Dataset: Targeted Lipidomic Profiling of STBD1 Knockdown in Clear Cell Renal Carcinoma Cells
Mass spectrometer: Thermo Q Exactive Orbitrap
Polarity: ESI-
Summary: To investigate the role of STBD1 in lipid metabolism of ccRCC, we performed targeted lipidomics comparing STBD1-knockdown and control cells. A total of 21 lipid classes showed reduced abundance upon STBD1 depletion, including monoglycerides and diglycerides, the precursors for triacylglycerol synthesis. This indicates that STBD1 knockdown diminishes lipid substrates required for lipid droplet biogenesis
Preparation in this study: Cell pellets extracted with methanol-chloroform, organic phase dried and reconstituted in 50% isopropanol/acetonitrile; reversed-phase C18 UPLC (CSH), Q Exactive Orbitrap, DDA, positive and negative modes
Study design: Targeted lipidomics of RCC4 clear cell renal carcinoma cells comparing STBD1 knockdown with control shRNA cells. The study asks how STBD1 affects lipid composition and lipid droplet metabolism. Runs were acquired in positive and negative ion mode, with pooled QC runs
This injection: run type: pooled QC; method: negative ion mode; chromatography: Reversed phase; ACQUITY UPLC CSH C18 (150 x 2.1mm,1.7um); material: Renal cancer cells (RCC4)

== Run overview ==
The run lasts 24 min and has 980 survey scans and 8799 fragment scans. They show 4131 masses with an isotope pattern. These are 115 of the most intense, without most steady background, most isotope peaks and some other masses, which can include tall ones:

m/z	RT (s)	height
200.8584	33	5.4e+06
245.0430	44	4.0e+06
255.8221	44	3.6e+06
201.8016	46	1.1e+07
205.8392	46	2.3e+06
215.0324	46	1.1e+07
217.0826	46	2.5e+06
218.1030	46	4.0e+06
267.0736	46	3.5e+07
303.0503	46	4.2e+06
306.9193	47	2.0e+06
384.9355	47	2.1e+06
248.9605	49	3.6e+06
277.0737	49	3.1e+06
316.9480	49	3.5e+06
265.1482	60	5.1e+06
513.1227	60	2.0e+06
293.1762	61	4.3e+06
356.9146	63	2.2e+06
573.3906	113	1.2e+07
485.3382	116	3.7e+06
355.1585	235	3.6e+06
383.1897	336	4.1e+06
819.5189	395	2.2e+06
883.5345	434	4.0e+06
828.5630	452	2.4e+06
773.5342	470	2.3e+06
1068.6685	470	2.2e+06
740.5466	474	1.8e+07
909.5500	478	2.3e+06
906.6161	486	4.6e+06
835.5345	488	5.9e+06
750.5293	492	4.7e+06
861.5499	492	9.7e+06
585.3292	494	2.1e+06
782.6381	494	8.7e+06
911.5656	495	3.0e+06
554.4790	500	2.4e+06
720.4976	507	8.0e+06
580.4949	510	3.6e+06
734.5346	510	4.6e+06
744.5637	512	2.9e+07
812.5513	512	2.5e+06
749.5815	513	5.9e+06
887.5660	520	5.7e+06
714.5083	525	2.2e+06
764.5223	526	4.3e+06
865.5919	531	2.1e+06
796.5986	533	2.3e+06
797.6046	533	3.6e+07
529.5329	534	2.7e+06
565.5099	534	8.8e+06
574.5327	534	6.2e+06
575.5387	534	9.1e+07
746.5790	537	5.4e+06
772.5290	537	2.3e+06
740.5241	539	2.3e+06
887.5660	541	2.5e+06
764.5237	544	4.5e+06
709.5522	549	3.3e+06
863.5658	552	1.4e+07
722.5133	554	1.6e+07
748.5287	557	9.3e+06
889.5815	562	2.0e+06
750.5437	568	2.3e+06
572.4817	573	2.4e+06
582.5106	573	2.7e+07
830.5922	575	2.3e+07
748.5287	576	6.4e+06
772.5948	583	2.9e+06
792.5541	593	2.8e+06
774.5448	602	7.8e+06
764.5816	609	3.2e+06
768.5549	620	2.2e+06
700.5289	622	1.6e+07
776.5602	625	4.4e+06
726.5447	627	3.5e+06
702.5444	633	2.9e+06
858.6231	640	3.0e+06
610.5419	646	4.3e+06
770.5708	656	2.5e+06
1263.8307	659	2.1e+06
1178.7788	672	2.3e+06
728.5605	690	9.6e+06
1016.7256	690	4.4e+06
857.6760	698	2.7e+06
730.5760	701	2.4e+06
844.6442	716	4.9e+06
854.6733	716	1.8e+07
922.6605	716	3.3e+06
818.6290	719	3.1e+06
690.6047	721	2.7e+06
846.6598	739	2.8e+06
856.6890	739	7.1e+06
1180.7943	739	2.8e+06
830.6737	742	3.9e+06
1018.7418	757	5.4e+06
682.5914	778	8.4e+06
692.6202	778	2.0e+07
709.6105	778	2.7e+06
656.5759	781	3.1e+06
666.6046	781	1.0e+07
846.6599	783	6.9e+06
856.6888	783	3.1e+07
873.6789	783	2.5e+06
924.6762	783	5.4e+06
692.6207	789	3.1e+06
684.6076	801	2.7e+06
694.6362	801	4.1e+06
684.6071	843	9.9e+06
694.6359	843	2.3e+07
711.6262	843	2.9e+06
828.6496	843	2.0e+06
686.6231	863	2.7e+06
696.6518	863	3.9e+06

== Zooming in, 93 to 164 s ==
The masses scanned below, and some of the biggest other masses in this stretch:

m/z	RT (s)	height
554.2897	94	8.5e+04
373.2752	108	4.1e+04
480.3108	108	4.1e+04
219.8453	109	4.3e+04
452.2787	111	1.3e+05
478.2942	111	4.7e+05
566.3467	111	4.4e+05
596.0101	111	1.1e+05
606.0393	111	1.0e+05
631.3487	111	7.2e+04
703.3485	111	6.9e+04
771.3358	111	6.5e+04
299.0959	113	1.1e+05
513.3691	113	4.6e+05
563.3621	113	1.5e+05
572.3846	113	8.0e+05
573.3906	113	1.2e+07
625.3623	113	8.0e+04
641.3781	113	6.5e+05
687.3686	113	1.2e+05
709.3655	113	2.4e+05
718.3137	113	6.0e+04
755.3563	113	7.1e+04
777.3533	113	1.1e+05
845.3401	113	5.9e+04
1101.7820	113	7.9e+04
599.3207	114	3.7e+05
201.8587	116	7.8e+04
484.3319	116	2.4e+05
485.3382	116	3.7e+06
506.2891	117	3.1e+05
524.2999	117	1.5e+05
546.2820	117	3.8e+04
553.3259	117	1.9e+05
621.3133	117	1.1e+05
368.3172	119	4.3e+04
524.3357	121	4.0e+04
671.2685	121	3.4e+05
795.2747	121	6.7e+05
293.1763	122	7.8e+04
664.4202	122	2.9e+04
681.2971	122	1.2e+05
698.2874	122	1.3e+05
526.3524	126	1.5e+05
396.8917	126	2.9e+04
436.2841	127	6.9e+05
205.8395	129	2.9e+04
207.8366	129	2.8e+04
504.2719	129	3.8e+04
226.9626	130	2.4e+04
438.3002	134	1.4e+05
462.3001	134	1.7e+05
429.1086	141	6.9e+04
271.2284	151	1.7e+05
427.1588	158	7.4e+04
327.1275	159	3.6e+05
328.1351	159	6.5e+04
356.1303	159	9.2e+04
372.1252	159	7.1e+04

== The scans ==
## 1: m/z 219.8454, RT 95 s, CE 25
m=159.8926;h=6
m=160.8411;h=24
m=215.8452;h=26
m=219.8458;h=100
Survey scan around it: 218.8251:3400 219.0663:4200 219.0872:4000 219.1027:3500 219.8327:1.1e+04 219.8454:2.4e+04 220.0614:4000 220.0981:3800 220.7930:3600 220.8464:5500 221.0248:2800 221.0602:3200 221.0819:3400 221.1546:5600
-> Likely inorganic or metal-containing ion. This scan alone may not settle the call. The spectrum may be mixed.

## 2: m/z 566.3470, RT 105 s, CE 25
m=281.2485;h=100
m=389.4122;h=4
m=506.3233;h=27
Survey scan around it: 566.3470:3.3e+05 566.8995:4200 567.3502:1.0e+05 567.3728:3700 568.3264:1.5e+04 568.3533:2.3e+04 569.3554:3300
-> lysophosphatidylcholine; LPC 18:1; C26H52NO7P; [M+HCOO]-. Double-bond position and branching are not determined.
Peak formulas, by exact mass: 281.2485 = C18H33O2-

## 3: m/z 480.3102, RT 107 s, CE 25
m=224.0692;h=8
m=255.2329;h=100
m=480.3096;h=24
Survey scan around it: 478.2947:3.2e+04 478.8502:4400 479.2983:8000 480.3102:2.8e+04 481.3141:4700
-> Likely formula C23H48NO7P ([M-H]-, ion C23H47NO7P-). Class: Glycerophospholipids.
Peak formulas, by exact mass: 480.3096 = C23H47NO7P- precursor; 255.2329 = C16H31O2-; 224.0692 = C7H15NO5P-

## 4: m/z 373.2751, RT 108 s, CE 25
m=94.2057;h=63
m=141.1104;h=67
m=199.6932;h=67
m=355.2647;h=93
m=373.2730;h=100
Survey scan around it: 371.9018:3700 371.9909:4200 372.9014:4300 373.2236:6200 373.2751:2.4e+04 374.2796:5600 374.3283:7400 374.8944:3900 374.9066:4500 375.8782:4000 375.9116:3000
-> Tentative composition C24H37O3-. This scan alone may not settle the call. Some main peaks are unassigned, so the spectrum may be mixed.

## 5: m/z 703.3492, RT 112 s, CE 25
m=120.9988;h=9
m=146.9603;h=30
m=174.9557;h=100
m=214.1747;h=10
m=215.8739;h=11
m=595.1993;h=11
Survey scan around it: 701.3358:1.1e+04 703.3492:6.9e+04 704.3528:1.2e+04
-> Tentative formulas, best first: C25H61N4O12P2S- 0.28.

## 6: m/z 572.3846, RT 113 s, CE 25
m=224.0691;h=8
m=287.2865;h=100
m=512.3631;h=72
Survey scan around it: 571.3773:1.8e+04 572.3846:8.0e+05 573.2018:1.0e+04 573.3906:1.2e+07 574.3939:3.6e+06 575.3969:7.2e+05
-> Mass differences fit C2H4O2 to 512.3631.

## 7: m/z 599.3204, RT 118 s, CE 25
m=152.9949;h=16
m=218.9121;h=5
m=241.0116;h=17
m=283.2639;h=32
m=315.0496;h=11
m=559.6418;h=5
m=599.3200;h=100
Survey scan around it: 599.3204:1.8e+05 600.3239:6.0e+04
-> lysophosphatidylinositol; LPI 18:0; C27H53O12P; [M-H]-.
Peak formulas, by exact mass: 599.3200 = C27H52O12P- precursor; 283.2639 = C18H35O2-; 241.0116 = C6H10O8P-; 152.9949 = C3H6O5P-

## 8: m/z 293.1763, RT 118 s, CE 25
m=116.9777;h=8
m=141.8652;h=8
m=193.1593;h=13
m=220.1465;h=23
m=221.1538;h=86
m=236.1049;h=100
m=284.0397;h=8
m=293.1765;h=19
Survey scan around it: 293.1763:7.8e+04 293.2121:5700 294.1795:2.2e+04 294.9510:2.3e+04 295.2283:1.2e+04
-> Likely formula C17H26O4 ([M-H]-, ion C17H25O4-).
Peak formulas, by exact mass: 293.1765 = C17H25O4- precursor; 236.1049 = C13H16O4-•; 221.1538 = C14H21O2- (loss of C3H4O2); 220.1465 = C14H20O2-•; 193.1593 = C13H21O-
Possible structures for C17H26O4 [M-H]- (probability): CC(C)(C)C1=CC(O)(CCC(=O)O)C=C(C(C)(C)C)C1=O: 0.36; CCOC(=O)C1=CC(O)(C(C)(C)C)C(=O)C(C(C)(C)C)=C1: 0.04; (3,5-ditert-butyl-4-hydroxyphenyl) 3-hydroxypropanoate, CC(C)(C)c1cc(OC(=O)CCO)cc(C(C)(C)C)c1O: 0.04; not listed: 0.56

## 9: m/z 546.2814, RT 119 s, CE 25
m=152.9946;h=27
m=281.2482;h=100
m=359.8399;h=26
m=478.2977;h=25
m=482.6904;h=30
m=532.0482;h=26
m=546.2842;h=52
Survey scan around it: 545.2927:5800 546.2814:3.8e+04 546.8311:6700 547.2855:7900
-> Tentative composition C24H46NNaO9P-. This ion alone may not settle the call.

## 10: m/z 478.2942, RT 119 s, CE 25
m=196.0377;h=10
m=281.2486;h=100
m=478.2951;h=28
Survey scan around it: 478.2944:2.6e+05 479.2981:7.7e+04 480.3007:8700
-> Level 3: LPE 18:1 | C23H46NO7P | [M-H]-.
Peak formulas, by exact mass: 478.2951 = C23H45NO7P- precursor; 281.2486 = C18H33O2-; 196.0377 = C5H11NO5P-

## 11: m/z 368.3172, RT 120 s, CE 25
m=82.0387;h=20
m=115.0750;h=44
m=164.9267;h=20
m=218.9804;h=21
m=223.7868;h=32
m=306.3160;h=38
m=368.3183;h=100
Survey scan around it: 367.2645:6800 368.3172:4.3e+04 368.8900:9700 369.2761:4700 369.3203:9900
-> Tentative composition C22H42NO3-.

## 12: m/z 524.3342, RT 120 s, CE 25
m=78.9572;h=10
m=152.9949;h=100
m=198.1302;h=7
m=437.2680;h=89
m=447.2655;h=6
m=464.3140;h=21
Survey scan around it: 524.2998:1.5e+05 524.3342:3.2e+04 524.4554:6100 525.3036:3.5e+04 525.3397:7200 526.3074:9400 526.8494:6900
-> Composition C25H51NO8P-; not identified further. This scan alone may not settle the call. The spectrum may be mixed.
Peak formulas, by exact mass: 464.3140 = C23H47NO6P- (loss of C2H4O2); 437.2680 = C21H42O7P- (loss of C4H9NO); 152.9949 = C3H6O5P-

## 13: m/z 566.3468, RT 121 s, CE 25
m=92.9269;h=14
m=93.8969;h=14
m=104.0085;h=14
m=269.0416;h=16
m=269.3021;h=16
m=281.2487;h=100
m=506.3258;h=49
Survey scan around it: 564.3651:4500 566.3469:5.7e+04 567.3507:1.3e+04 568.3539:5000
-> LPC 18:1, C26H52NO7P, [M+HCOO]-; lysophosphatidylcholine by its class-specific fragments. The chain is known only by its carbons and double bonds.
Peak formulas, by exact mass: 506.3258 = C25H49NO7P- (loss of C2H4O2); 281.2487 = C18H33O2-

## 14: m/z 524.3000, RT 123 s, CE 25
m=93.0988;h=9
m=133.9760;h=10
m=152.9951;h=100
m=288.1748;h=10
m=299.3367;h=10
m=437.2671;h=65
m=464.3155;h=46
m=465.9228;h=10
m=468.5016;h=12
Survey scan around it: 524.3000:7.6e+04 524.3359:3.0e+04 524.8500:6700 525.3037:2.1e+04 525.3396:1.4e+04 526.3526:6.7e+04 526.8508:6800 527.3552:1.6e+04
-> Composition C24H47NO9P-; not identified further. Class: Glycerophospholipids.
Peak formulas, by exact mass: 437.2671 = C21H42O7P- (loss of C3H5NO2); 288.1748 = C21H22N-; 152.9951 = C3H6O5P-

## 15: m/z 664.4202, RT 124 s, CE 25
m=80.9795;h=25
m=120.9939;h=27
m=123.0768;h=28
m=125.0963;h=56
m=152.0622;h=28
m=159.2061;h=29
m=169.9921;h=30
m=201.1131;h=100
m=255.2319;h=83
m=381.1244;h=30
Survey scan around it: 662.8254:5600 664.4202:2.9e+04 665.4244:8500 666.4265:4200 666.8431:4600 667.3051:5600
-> A weak lead: PC 25:1;O2, C33H64NO10P, [M-H]-.
Peak formulas, by exact mass: 255.2319 = C16H31O2-; 201.1131 = C10H17O4-; 152.0622 = C12H8-•; 125.0963 = C8H13O-

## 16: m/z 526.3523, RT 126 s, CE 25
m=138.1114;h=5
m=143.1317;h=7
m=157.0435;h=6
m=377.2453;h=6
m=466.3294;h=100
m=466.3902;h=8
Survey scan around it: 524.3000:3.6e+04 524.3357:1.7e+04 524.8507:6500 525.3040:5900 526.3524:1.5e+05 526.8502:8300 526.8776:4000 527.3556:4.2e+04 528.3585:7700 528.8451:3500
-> Tentative formulas, best first: C25H53NO8P- 0.62. If C25H53NO8P-: assigned product ions: 466.3294 C23H49NO6P-, 377.2453 C19H38O5P-.

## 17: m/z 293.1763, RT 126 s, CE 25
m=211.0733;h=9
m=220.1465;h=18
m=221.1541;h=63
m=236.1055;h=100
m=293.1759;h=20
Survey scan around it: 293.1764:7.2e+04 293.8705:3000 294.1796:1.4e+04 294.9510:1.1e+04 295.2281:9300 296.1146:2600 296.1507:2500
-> Likely formula C17H26O4 ([M-H]-, ion C17H25O4-).
Peak formulas, by exact mass: 293.1759 = C17H25O4- precursor; 236.1055 = C13H16O4-•; 221.1541 = C14H21O2- (loss of C3H4O2); 220.1465 = C14H20O2-•
Possible structures for C17H26O4 [M-H]- (probability): CC(C)(C)C1=CC(O)(CCC(=O)O)C=C(C(C)(C)C)C1=O: 0.37; CCOC(=O)C1=CC(O)(C(C)(C)C)C(=O)C(C(C)(C)C)=C1: 0.04; (3,5-ditert-butyl-4-hydroxyphenyl) 3-hydroxypropanoate, CC(C)(C)c1cc(OC(=O)CCO)cc(C(C)(C)C)c1O: 0.04; not listed: 0.55

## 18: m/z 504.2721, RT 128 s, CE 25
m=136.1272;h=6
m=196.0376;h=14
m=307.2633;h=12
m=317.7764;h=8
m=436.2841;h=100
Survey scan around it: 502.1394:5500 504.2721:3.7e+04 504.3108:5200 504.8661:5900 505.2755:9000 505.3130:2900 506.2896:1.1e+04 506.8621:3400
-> Tentative formulas, best first: C24H43NO8P- 0.20.

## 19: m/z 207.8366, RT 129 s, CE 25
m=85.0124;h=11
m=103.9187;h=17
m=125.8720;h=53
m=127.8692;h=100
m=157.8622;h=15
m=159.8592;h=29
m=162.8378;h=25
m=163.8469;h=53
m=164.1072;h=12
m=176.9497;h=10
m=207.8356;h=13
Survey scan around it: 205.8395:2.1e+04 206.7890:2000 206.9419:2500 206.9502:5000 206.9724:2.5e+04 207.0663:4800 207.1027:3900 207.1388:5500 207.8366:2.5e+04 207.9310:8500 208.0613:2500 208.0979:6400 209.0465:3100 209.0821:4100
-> Likely inorganic or metal-containing ion.

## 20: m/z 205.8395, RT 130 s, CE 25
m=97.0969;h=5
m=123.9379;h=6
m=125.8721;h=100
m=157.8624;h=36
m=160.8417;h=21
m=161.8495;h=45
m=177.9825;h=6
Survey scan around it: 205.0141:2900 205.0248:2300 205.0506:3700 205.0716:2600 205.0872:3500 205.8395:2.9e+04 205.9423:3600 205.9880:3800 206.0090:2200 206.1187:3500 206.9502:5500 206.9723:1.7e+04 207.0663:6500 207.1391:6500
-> Likely inorganic or metal-containing ion.

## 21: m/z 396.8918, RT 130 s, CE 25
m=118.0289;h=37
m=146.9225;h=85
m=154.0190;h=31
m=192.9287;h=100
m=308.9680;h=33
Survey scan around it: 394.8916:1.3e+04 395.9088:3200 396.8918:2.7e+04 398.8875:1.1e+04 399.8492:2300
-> Likely inorganic or metal-containing ion.

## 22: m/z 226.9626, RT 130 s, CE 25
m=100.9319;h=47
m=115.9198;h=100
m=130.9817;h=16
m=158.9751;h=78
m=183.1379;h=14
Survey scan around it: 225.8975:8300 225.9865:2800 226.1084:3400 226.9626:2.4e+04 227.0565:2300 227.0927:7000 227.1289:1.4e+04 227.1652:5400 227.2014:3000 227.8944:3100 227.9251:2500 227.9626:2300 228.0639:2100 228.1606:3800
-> Likely inorganic or metal-containing ion. The spectrum may be mixed.

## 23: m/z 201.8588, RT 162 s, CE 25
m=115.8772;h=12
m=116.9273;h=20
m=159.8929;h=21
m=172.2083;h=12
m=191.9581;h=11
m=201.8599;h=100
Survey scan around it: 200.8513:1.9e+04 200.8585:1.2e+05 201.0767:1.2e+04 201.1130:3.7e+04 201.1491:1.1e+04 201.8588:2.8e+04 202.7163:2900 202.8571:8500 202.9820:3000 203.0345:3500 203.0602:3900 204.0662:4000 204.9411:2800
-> Likely inorganic or metal-containing ion.

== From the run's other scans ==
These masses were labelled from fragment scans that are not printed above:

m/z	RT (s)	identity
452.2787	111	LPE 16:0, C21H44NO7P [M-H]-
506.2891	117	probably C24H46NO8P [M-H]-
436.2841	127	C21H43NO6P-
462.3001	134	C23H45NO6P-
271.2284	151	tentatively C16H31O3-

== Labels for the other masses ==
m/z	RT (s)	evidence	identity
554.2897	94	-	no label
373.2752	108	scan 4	tentatively C24H37O3- (the spectrum may be mixed)
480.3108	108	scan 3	probably C23H48NO7P [M-H]-
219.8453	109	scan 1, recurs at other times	probably an inorganic or metal-containing ion (perhaps background, or a peak's tail)
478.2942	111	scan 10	LPE 18:1, C23H46NO7P [M-H]-
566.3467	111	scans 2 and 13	LPC 18:1, C26H52NO7P [M+HCOO]-
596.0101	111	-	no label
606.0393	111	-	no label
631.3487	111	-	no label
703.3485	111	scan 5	no label
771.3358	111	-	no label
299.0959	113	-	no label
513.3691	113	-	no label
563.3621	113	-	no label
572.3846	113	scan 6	no label
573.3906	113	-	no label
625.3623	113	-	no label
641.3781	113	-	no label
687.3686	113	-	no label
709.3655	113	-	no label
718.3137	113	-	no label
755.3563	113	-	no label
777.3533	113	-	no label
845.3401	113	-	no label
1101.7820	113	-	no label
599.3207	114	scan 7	LPI 18:0, C27H53O12P [M-H]-
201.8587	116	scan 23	probably an inorganic or metal-containing ion
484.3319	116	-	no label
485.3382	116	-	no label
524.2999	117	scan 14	C24H47NO9P-
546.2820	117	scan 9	tentatively C24H46NNaO9P-
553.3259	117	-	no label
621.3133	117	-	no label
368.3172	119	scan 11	tentatively C22H42NO3-
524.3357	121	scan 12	probably C25H51NO8P- (the spectrum may be mixed)
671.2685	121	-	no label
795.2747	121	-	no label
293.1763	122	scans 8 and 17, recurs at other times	probably C17H26O4 [M-H]- (perhaps background, or a peak's tail)
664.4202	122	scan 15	tentatively PC 25:1;O2, C33H64NO10P [M-H]-
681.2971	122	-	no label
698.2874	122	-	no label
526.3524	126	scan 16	no label
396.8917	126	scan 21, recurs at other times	probably an inorganic or metal-containing ion (perhaps background, or a peak's tail)
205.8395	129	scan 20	probably an inorganic or metal-containing ion
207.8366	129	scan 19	probably an inorganic or metal-containing ion
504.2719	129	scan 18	no label
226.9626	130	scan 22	probably an inorganic or metal-containing ion
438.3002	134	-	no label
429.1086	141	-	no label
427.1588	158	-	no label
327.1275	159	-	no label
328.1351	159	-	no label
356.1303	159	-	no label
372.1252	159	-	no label